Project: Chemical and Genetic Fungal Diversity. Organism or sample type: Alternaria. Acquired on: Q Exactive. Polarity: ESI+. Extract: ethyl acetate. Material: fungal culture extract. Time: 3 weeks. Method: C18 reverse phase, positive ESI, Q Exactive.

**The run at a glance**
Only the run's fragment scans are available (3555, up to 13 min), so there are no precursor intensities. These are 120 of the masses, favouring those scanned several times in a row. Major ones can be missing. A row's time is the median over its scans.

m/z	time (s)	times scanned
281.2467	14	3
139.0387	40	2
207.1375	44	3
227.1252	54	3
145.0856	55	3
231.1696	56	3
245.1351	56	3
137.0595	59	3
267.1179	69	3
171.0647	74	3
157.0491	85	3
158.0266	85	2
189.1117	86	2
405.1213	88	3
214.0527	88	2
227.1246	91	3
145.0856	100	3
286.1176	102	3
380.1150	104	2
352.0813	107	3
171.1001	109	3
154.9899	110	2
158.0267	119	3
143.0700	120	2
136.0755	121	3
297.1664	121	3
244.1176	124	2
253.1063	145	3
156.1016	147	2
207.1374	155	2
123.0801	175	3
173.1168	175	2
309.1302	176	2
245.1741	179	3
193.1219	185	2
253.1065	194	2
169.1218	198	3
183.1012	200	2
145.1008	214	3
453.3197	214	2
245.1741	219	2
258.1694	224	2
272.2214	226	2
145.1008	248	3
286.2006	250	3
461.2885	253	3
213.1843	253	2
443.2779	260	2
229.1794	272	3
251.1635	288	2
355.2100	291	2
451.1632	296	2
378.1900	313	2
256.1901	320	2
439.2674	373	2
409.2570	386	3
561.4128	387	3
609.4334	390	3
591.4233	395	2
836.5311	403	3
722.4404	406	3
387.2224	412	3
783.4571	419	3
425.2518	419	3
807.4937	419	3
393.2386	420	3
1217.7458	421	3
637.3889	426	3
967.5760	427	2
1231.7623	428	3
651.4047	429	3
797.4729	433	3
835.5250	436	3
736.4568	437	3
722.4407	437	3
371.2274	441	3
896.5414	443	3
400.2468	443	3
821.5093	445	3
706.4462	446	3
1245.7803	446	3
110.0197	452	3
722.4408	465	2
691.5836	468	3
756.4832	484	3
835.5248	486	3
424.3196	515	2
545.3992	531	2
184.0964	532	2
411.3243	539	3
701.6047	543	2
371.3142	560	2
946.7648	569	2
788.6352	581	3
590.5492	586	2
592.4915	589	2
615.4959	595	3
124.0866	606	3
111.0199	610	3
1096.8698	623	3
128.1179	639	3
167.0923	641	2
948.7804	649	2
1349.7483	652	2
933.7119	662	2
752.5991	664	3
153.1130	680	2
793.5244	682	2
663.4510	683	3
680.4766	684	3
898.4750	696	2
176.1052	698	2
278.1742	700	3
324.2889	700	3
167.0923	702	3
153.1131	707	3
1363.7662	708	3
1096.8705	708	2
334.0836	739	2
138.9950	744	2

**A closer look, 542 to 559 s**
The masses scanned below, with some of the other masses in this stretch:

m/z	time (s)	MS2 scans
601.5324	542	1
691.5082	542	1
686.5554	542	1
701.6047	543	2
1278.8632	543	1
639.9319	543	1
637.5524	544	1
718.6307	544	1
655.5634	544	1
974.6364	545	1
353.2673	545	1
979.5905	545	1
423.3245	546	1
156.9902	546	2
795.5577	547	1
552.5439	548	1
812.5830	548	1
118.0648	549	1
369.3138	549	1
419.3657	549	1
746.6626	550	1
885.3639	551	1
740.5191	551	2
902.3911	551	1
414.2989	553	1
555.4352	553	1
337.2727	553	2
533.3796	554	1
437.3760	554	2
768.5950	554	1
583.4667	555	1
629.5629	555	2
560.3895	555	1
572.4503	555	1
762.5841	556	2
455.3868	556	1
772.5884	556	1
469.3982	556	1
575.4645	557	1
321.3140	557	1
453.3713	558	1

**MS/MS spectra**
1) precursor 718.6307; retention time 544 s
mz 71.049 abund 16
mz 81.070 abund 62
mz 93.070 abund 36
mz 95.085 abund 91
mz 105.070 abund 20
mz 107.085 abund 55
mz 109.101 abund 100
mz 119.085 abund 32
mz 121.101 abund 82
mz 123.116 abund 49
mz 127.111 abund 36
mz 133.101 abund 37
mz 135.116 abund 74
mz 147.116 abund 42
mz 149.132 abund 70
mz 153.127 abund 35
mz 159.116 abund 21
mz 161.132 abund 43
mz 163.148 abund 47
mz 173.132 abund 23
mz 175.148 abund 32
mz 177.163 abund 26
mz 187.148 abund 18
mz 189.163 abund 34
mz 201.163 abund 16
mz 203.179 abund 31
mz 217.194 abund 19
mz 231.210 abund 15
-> Candidate ion formulas, none certain: C45H84NO5+, score 0.81. The first would be C45H80O5 as [M+NH4]+. Assuming C45H84NO5+: assigned product ions: 231.210 C17H27+, 217.194 C16H25+, 203.179 C15H23+, 201.163 C15H21+, 189.163 C14H21+, 187.148 C14H19+, 177.163 C13H21+, 175.148 C13H19+, 173.132 C13H17+, 163.148 C12H19+, 161.132 C12H17+, 159.116 C12H15+, 153.127 C10H17O+, 149.132 C11H17+, 147.116 C11H15+, 135.116 C10H15+, 133.101 C10H13+, 127.111 C8H15O+, 123.116 C9H15+, 119.085 C9H11+, 109.101 C8H13+, 107.085 C8H11+, 105.070 C8H9+, 95.085 C7H11+, 93.070 C7H9+, 81.070 C6H9+, 71.049 C4H7O+.

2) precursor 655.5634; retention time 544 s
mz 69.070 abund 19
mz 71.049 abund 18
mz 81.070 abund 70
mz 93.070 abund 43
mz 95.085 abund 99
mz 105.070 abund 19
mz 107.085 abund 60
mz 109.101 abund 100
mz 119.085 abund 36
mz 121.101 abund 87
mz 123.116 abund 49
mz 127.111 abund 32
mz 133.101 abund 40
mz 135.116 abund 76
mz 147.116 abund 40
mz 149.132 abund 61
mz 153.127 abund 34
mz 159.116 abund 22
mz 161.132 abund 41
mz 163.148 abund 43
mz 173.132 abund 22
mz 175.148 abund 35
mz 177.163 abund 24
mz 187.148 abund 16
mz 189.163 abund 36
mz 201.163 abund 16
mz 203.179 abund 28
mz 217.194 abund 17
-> Candidate ion formulas, none certain: C43H75O4+, score 0.82. The first would be C43H74O4 as [M+H]+. Assuming C43H75O4+: peaks explained: 217.194 C16H25+, 203.179 C15H23+, 201.163 C15H21+, 189.163 C14H21+, 187.148 C14H19+, 177.163 C13H21+, 175.148 C13H19+, 173.132 C13H17+, 163.148 C12H19+, 161.132 C12H17+, 159.116 C12H15+, 153.127 C10H17O+, 149.132 C11H17+, 147.116 C11H15+, 135.116 C10H15+, 133.101 C10H13+, 127.111 C8H15O+, 123.116 C9H15+, 119.085 C9H11+, 109.101 C8H13+, 107.085 C8H11+, 105.070 C8H9+, 95.085 C7H11+, 93.070 C7H9+, 81.070 C6H9+, 71.049 C4H7O+, 69.070 C5H9+.

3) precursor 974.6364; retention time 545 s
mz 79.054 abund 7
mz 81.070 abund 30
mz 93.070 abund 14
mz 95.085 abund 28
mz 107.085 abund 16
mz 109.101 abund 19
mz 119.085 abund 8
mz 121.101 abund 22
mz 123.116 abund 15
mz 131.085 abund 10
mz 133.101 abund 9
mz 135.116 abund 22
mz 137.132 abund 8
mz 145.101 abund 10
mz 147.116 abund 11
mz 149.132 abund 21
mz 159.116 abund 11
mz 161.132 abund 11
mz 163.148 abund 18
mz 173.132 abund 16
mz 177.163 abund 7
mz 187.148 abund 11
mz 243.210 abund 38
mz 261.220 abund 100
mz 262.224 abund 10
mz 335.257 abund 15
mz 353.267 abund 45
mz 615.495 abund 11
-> Fragments with one fitting formula: 173.132 C13H17+, 163.148 C12H19+, 161.132 C12H17+, 159.116 C12H15+, 149.132 C11H17+, 147.116 C11H15+, 145.101 C11H13+, 137.132 C10H17+, 135.116 C10H15+, 133.101 C10H13+, 131.085 C10H11+, 123.116 C9H15+, 119.085 C9H11+, 109.101 C8H13+, 107.085 C8H11+, 95.085 C7H11+, 93.070 C7H9+, 81.070 C6H9+, 79.054 C6H7+.

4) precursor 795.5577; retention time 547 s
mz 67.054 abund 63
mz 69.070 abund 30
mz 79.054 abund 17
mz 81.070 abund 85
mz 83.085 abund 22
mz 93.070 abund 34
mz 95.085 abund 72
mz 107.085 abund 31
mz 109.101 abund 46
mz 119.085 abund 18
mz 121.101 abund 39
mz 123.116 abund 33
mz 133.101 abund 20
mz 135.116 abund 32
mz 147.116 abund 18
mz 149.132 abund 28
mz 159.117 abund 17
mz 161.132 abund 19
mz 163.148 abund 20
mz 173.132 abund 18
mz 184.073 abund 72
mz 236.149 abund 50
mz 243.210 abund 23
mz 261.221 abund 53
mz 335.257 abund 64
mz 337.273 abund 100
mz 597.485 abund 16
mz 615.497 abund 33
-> Tentative composition C42H81N2NaO8P+. This ion alone may not settle the call. Estimated probability 0.60.
Annotated peaks:
67.054 C5H7+
69.070 C5H9+
79.054 C6H7+
81.070 C6H9+
83.085 C6H11+
93.070 C7H9+
95.085 C7H11+
107.085 C8H11+
109.101 C8H13+
119.085 C9H11+
123.116 C9H15+
133.101 C10H13+
135.116 C10H15+
147.116 C11H15+
149.132 C11H17+
159.117 C12H15+
161.132 C12H17+
163.148 C12H19+
173.132 C13H17+
236.149 C10H22NO5+
243.210 C18H27+
261.221 C18H29O+

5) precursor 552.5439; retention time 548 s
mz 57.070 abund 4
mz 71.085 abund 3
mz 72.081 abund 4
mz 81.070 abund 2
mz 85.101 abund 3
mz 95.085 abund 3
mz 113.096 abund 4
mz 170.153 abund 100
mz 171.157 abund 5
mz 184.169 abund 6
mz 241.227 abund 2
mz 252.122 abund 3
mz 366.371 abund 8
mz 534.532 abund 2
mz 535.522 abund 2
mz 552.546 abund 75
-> Likely formula C34H69N3O2 ([M+H]+, ion C34H70N3O2+). Estimated probability 0.80.
Candidates for C34H69N3O2 [M+H]+, with the chance of each:
12% CCCCCCCCCCCCCCCCCCCC(=O)NCCCCNCCCNC(=O)CCCCCC (in silico)
88% none of these
Annotated peaks:
72.081 C4H10N+
170.153 C10H20NO+
184.169 C11H22NO+
366.371 C24H48NO+
552.546 C34H70N3O2+ (precursor)

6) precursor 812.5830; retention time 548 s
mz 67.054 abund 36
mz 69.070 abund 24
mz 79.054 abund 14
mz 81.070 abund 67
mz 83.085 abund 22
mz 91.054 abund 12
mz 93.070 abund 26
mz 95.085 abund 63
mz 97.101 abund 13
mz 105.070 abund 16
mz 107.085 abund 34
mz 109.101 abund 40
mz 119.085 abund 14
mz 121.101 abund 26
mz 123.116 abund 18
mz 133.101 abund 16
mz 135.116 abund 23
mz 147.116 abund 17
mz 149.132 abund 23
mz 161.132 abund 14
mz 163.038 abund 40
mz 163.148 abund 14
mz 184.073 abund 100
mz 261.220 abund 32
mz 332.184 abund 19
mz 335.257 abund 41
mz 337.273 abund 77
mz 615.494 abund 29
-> Fragments with one fitting formula: 163.148 C12H19+, 161.132 C12H17+, 149.132 C11H17+, 147.116 C11H15+, 135.116 C10H15+, 133.101 C10H13+, 123.116 C9H15+, 119.085 C9H11+, 109.101 C8H13+, 107.085 C8H11+, 105.070 C8H9+, 97.101 C7H13+, 95.085 C7H11+, 93.070 C7H9+, 91.054 C7H7+, 83.085 C6H11+, 81.070 C6H9+, 79.054 C6H7+, 69.070 C5H9+, 67.054 C5H7+.

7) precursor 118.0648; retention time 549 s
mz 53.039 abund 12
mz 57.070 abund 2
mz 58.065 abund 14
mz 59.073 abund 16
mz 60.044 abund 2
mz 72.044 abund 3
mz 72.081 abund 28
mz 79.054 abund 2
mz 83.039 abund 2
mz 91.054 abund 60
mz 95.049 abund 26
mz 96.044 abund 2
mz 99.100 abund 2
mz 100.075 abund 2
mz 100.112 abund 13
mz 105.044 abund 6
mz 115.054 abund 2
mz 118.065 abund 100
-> Tentative composition C8H8N+. This scan alone may not settle the call.

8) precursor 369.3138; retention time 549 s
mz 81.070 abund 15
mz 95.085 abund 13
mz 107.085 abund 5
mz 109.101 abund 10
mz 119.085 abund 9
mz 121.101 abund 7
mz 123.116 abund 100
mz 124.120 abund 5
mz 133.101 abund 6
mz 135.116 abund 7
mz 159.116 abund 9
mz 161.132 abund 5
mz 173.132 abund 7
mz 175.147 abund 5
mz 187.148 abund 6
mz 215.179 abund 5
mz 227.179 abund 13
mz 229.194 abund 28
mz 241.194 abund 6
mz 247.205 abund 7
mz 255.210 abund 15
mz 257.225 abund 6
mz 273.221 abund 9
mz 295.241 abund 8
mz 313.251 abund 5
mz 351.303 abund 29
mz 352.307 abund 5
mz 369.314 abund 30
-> Composition C26H41O+; not identified further. Estimated probability 0.99.
Annotated peaks:
81.070 C6H9+
95.085 C7H11+
107.085 C8H11+
109.101 C8H13+
119.085 C9H11+
123.116 C9H15+
133.101 C10H13+
135.116 C10H15+
159.116 C12H15+
161.132 C12H17+
173.132 C13H17+
175.147 C13H19+
187.148 C14H19+
215.179 C16H23+
227.179 C17H23+
229.194 C17H25+
241.194 C18H25+
247.205 C17H27O+
255.210 C19H27+
257.225 C19H29+
273.221 C19H29O+
295.241 C22H31+
313.251 C22H33O+
351.303 C26H39+
369.314 C26H41O+ (precursor)

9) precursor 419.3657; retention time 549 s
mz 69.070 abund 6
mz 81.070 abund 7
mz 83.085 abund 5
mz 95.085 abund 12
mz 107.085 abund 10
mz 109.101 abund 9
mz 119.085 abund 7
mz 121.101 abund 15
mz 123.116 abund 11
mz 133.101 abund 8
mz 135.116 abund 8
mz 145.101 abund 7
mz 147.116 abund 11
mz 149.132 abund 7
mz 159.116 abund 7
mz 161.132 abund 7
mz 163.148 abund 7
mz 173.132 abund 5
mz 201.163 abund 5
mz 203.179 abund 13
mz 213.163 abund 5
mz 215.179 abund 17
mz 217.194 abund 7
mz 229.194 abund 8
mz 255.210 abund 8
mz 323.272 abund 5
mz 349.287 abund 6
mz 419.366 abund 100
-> Tentative composition C31H47+. Estimated probability 0.77.
Annotated peaks:
69.070 C5H9+
81.070 C6H9+
83.085 C6H11+
95.085 C7H11+
107.085 C8H11+
109.101 C8H13+
119.085 C9H11+
123.116 C9H15+
133.101 C10H13+
135.116 C10H15+
145.101 C11H13+
147.116 C11H15+
149.132 C11H17+
159.116 C12H15+
161.132 C12H17+
163.148 C12H19+
173.132 C13H17+
201.163 C15H21+
203.179 C15H23+
213.163 C16H21+
215.179 C16H23+
217.194 C16H25+
229.194 C17H25+
255.210 C19H27+
323.272 C24H35+
349.287 C26H37+
419.366 C31H47+ (precursor)

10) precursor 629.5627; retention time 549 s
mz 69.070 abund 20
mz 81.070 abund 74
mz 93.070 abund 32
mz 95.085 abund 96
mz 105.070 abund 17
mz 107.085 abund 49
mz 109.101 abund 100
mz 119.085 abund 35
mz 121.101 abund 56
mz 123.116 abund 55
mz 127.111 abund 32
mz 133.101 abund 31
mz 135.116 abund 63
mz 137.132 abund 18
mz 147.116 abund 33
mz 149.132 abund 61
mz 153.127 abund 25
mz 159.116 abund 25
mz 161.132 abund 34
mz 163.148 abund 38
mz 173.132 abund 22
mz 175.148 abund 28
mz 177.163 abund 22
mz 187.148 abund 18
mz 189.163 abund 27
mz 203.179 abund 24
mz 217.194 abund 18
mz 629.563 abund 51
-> Candidate ion formulas, none certain: C45H73O+, score 0.84. The first would be C45H72O as [M+H]+. Assuming C45H73O+: assigned ions: 217.194 C16H25+, 203.179 C15H23+, 189.163 C14H21+, 187.148 C14H19+, 177.163 C13H21+, 175.148 C13H19+, 173.132 C13H17+, 163.148 C12H19+, 161.132 C12H17+, 159.116 C12H15+, 153.127 C10H17O+, 149.132 C11H17+, 147.116 C11H15+, 137.132 C10H17+, 135.116 C10H15+, 133.101 C10H13+, 127.111 C8H15O+, 123.116 C9H15+, 119.085 C9H11+, 109.101 C8H13+, 107.085 C8H11+, 105.070 C8H9+, 95.085 C7H11+, 93.070 C7H9+, 81.070 C6H9+, 69.070 C5H9+.

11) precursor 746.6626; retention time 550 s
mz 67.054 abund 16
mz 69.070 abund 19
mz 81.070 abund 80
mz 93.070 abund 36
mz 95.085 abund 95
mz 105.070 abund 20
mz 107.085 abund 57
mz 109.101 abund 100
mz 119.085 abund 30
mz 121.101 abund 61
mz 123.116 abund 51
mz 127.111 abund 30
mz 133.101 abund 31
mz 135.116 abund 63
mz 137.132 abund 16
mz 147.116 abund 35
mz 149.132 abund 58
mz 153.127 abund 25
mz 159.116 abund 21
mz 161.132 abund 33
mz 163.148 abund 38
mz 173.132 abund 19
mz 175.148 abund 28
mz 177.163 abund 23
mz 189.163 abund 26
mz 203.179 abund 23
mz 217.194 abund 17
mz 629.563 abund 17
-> Likely formula C47H84O5 ([M+NH4]+, ion C47H88NO5+). Estimated probability 0.77.
Annotated peaks:
67.054 C5H7+
69.070 C5H9+
81.070 C6H9+
93.070 C7H9+
95.085 C7H11+
105.070 C8H9+
107.085 C8H11+
109.101 C8H13+
119.085 C9H11+
123.116 C9H15+
127.111 C8H15O+
133.101 C10H13+
135.116 C10H15+
137.132 C10H17+
147.116 C11H15+
149.132 C11H17+
153.127 C10H17O+
159.116 C12H15+
161.132 C12H17+
163.148 C12H19+
173.132 C13H17+
175.148 C13H19+
177.163 C13H21+
189.163 C14H21+
203.179 C15H23+
217.194 C16H25+
629.563 C45H73O+

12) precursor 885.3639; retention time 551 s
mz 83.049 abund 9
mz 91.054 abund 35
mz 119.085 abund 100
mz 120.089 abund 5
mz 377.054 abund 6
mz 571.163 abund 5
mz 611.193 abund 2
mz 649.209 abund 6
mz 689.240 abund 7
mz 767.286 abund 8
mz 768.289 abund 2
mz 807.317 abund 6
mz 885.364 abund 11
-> Fragments with one fitting formula: 119.085 C9H11+, 91.054 C7H7+, 83.049 C5H7O+. Often a marker: 91.054 (benzyl or tropylium); isomers are possible.

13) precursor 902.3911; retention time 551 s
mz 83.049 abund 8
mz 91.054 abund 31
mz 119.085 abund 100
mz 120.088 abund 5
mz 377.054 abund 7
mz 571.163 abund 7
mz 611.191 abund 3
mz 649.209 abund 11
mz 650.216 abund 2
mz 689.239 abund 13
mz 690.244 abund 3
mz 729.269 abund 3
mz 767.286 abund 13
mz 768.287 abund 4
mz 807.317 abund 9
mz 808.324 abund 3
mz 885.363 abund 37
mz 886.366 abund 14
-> Tentative composition C53H62NO8P2+. Estimated probability 0.58.
Candidates for C53H58O8P2 [M+NH4]+, with the chance of each:
46% CC(C)(c1ccccc1)c1ccc(OP2(=O)OCC3(CO2)COP(=O)(Oc2ccc(C(C)(C)c4ccccc4)cc2C(C)(C)c2ccccc2)OC3)c(C(C)(C)c2ccccc2)c1
54% none of these
Annotated peaks:
83.049 C5H7O+
91.054 C7H7+
119.085 C9H11+
377.054 C14H19O8P2+
571.163 C29H33O8P2+
649.209 C35H39O8P2+
767.286 C44H49O8P2+
807.317 C47H53O8P2+
885.363 C53H59O8P2+

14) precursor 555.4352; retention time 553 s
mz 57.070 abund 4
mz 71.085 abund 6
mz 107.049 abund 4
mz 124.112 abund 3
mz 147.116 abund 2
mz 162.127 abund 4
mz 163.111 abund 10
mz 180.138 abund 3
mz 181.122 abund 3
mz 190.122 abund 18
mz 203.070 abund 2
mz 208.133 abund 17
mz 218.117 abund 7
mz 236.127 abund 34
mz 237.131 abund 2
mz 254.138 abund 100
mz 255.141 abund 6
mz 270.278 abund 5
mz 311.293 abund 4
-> Tentative composition C31H59N2O6+. Estimated probability 0.57.
Annotated peaks:
57.070 C4H9+
71.085 C5H11+
163.111 C11H15O+
190.122 C12H16NO+
208.133 C12H18NO2+
218.117 C13H16NO2+
236.127 C13H18NO3+
254.138 C13H20NO4+
270.278 C17H36NO+
311.293 C20H39O2+

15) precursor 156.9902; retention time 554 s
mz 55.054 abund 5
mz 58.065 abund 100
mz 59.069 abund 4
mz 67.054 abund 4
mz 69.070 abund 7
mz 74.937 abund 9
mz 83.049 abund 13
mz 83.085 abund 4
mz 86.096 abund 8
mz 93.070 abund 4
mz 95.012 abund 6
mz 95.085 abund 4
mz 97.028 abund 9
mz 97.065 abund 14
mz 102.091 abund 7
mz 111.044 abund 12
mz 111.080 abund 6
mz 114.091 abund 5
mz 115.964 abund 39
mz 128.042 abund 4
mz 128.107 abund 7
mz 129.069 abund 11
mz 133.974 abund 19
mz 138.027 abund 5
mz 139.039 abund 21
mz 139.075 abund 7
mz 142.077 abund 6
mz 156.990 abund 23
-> Unknown.

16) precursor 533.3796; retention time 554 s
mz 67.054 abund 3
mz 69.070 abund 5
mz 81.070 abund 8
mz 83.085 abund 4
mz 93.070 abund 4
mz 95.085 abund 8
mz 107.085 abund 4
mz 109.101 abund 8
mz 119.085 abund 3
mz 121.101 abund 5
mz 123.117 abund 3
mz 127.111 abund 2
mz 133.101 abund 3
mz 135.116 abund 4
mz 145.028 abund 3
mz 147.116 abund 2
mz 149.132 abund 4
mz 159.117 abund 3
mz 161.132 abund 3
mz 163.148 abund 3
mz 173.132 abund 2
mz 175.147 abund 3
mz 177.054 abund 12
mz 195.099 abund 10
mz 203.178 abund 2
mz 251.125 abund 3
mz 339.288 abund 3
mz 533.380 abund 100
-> Tentative composition C30H54NaO6+.
Annotated peaks:
67.054 C5H7+
69.070 C5H9+
81.070 C6H9+
83.085 C6H11+
93.070 C7H9+
95.085 C7H11+
107.085 C8H11+
109.101 C8H13+
119.085 C9H11+
123.117 C9H15+
127.111 C8H15O+
133.101 C10H13+
135.116 C10H15+
145.028 C9H5O2+
147.116 C11H15+
149.132 C11H17+
159.117 C12H15+
161.132 C12H17+
163.148 C12H19+
173.132 C13H17+
175.147 C13H19+
177.054 C10H9O3+
195.099 C9H16NaO3+
203.178 C15H23+
251.125 C12H20NaO4+
339.288 C21H39O3+
533.380 C30H54NaO6+ (precursor)

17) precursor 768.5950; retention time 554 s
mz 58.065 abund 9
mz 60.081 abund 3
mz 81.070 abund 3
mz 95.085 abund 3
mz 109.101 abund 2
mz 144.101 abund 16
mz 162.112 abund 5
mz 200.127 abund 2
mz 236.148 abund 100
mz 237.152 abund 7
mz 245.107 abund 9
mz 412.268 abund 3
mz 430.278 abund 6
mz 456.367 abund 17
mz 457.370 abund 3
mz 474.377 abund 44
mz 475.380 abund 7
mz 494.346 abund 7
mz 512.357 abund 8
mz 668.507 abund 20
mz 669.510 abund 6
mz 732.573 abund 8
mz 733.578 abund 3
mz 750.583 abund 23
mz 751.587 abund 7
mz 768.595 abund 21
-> Precursor loses H2O to 750.583. Fragments with one fitting formula: 162.112 C7H16NO3+, 144.101 C7H14NO2+, 58.065 C3H8N+.

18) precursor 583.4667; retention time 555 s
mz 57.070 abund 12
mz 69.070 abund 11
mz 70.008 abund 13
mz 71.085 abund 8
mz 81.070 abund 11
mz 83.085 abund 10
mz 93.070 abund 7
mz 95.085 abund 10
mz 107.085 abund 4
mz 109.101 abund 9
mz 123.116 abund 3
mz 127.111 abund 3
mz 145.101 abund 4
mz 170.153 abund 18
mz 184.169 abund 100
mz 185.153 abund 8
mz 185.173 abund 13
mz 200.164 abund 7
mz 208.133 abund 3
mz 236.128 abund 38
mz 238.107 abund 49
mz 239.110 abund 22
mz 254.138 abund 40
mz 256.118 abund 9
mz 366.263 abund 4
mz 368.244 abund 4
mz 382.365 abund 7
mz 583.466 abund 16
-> Candidate ion formulas, none certain: C33H63N2O6+, score 0.39. Fragments with one fitting formula: 109.101 C8H13+, 95.085 C7H11+, 93.070 C7H9+, 83.085 C6H11+, 81.070 C6H9+, 71.085 C5H11+, 69.070 C5H9+, 57.070 C4H9+.

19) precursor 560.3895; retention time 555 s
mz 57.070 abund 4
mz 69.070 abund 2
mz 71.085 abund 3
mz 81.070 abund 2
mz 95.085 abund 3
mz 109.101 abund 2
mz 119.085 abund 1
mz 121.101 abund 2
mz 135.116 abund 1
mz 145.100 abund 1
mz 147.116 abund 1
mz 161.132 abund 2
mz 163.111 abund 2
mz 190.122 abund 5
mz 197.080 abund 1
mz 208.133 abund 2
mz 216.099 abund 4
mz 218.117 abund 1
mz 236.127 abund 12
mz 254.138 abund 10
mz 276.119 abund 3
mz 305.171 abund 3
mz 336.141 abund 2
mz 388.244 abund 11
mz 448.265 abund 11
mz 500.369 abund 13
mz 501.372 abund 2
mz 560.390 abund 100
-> Likely formula C31H55NO6 ([M+Na]+, ion C31H55NNaO6+). This scan alone may not settle the call. Estimated probability 0.78.
Annotated peaks:
57.070 C4H9+
69.070 C5H9+
71.085 C5H11+
81.070 C6H9+
95.085 C7H11+
109.101 C8H13+
119.085 C9H11+
135.116 C10H15+
145.100 C11H13+
147.116 C11H15+
161.132 C12H17+
163.111 C11H15O+
190.122 C12H16NO+
197.080 C10H13O4+
208.133 C12H18NO2+
216.099 C11H15NNaO2+
218.117 C13H16NO2+
236.127 C13H18NO3+
254.138 C13H20NO4+
276.119 C13H19NNaO4+
305.171 C16H26NaO4+
336.141 C15H23NNaO6+
388.244 C21H35NNaO4+
448.265 C23H39NNaO6+
500.369 C29H51NNaO4+
560.390 C31H55NNaO6+ (precursor)

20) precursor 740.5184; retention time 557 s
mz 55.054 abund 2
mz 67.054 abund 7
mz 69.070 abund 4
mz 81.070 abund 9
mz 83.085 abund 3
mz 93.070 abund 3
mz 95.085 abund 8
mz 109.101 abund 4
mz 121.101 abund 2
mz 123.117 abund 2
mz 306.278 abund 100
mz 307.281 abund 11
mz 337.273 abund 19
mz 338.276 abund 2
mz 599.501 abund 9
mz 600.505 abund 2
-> Likely formula C41H74NO8P ([M+H]+, ion C41H75NO8P+). Estimated probability 0.99.
Annotated peaks:
67.054 C5H7+
69.070 C5H9+
81.070 C6H9+
95.085 C7H11+
109.101 C8H13+
306.278 C20H36NO+
337.273 C21H37O3+
599.501 C39H67O4+

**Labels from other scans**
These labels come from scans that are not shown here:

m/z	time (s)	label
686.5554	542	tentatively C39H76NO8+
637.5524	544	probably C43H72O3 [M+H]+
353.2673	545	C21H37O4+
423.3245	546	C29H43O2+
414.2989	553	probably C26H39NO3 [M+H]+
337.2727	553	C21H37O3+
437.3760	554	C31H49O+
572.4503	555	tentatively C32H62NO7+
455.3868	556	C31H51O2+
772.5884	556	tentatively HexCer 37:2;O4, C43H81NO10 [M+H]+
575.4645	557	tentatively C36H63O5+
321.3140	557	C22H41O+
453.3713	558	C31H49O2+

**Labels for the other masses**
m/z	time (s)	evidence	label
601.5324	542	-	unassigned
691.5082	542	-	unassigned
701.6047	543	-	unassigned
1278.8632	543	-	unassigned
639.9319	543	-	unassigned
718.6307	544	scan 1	unassigned
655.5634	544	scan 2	unassigned
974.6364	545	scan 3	unassigned
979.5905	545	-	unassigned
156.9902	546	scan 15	unassigned
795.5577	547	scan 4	tentatively C42H81N2NaO8P+
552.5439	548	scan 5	probably C34H69N3O2 [M+H]+
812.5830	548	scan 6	unassigned
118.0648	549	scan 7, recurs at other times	tentatively C8H8N+ (perhaps background, or a peak's tail)
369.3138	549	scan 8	C26H41O+
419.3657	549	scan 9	tentatively C31H47+
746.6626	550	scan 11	probably C47H84O5 [M+NH4]+
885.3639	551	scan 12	unassigned
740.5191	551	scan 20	probably C41H74NO8P [M+H]+
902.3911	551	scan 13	tentatively C53H62NO8P2+
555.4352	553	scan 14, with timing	probably [M+NH4]+ of the molecule that gives 560.3895 (C31H55NO6)
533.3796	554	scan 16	tentatively C30H54NaO6+
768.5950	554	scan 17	unassigned
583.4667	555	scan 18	unassigned
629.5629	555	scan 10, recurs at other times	unassigned (perhaps background, or a peak's tail)
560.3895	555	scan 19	probably C31H55NO6 [M+Na]+
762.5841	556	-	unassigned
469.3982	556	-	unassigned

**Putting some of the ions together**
- At 555 s, 2 masses probably come from one molecule, C31H55NO6: 560.3895 [M+Na]+ and 555.4352 [M+NH4]+.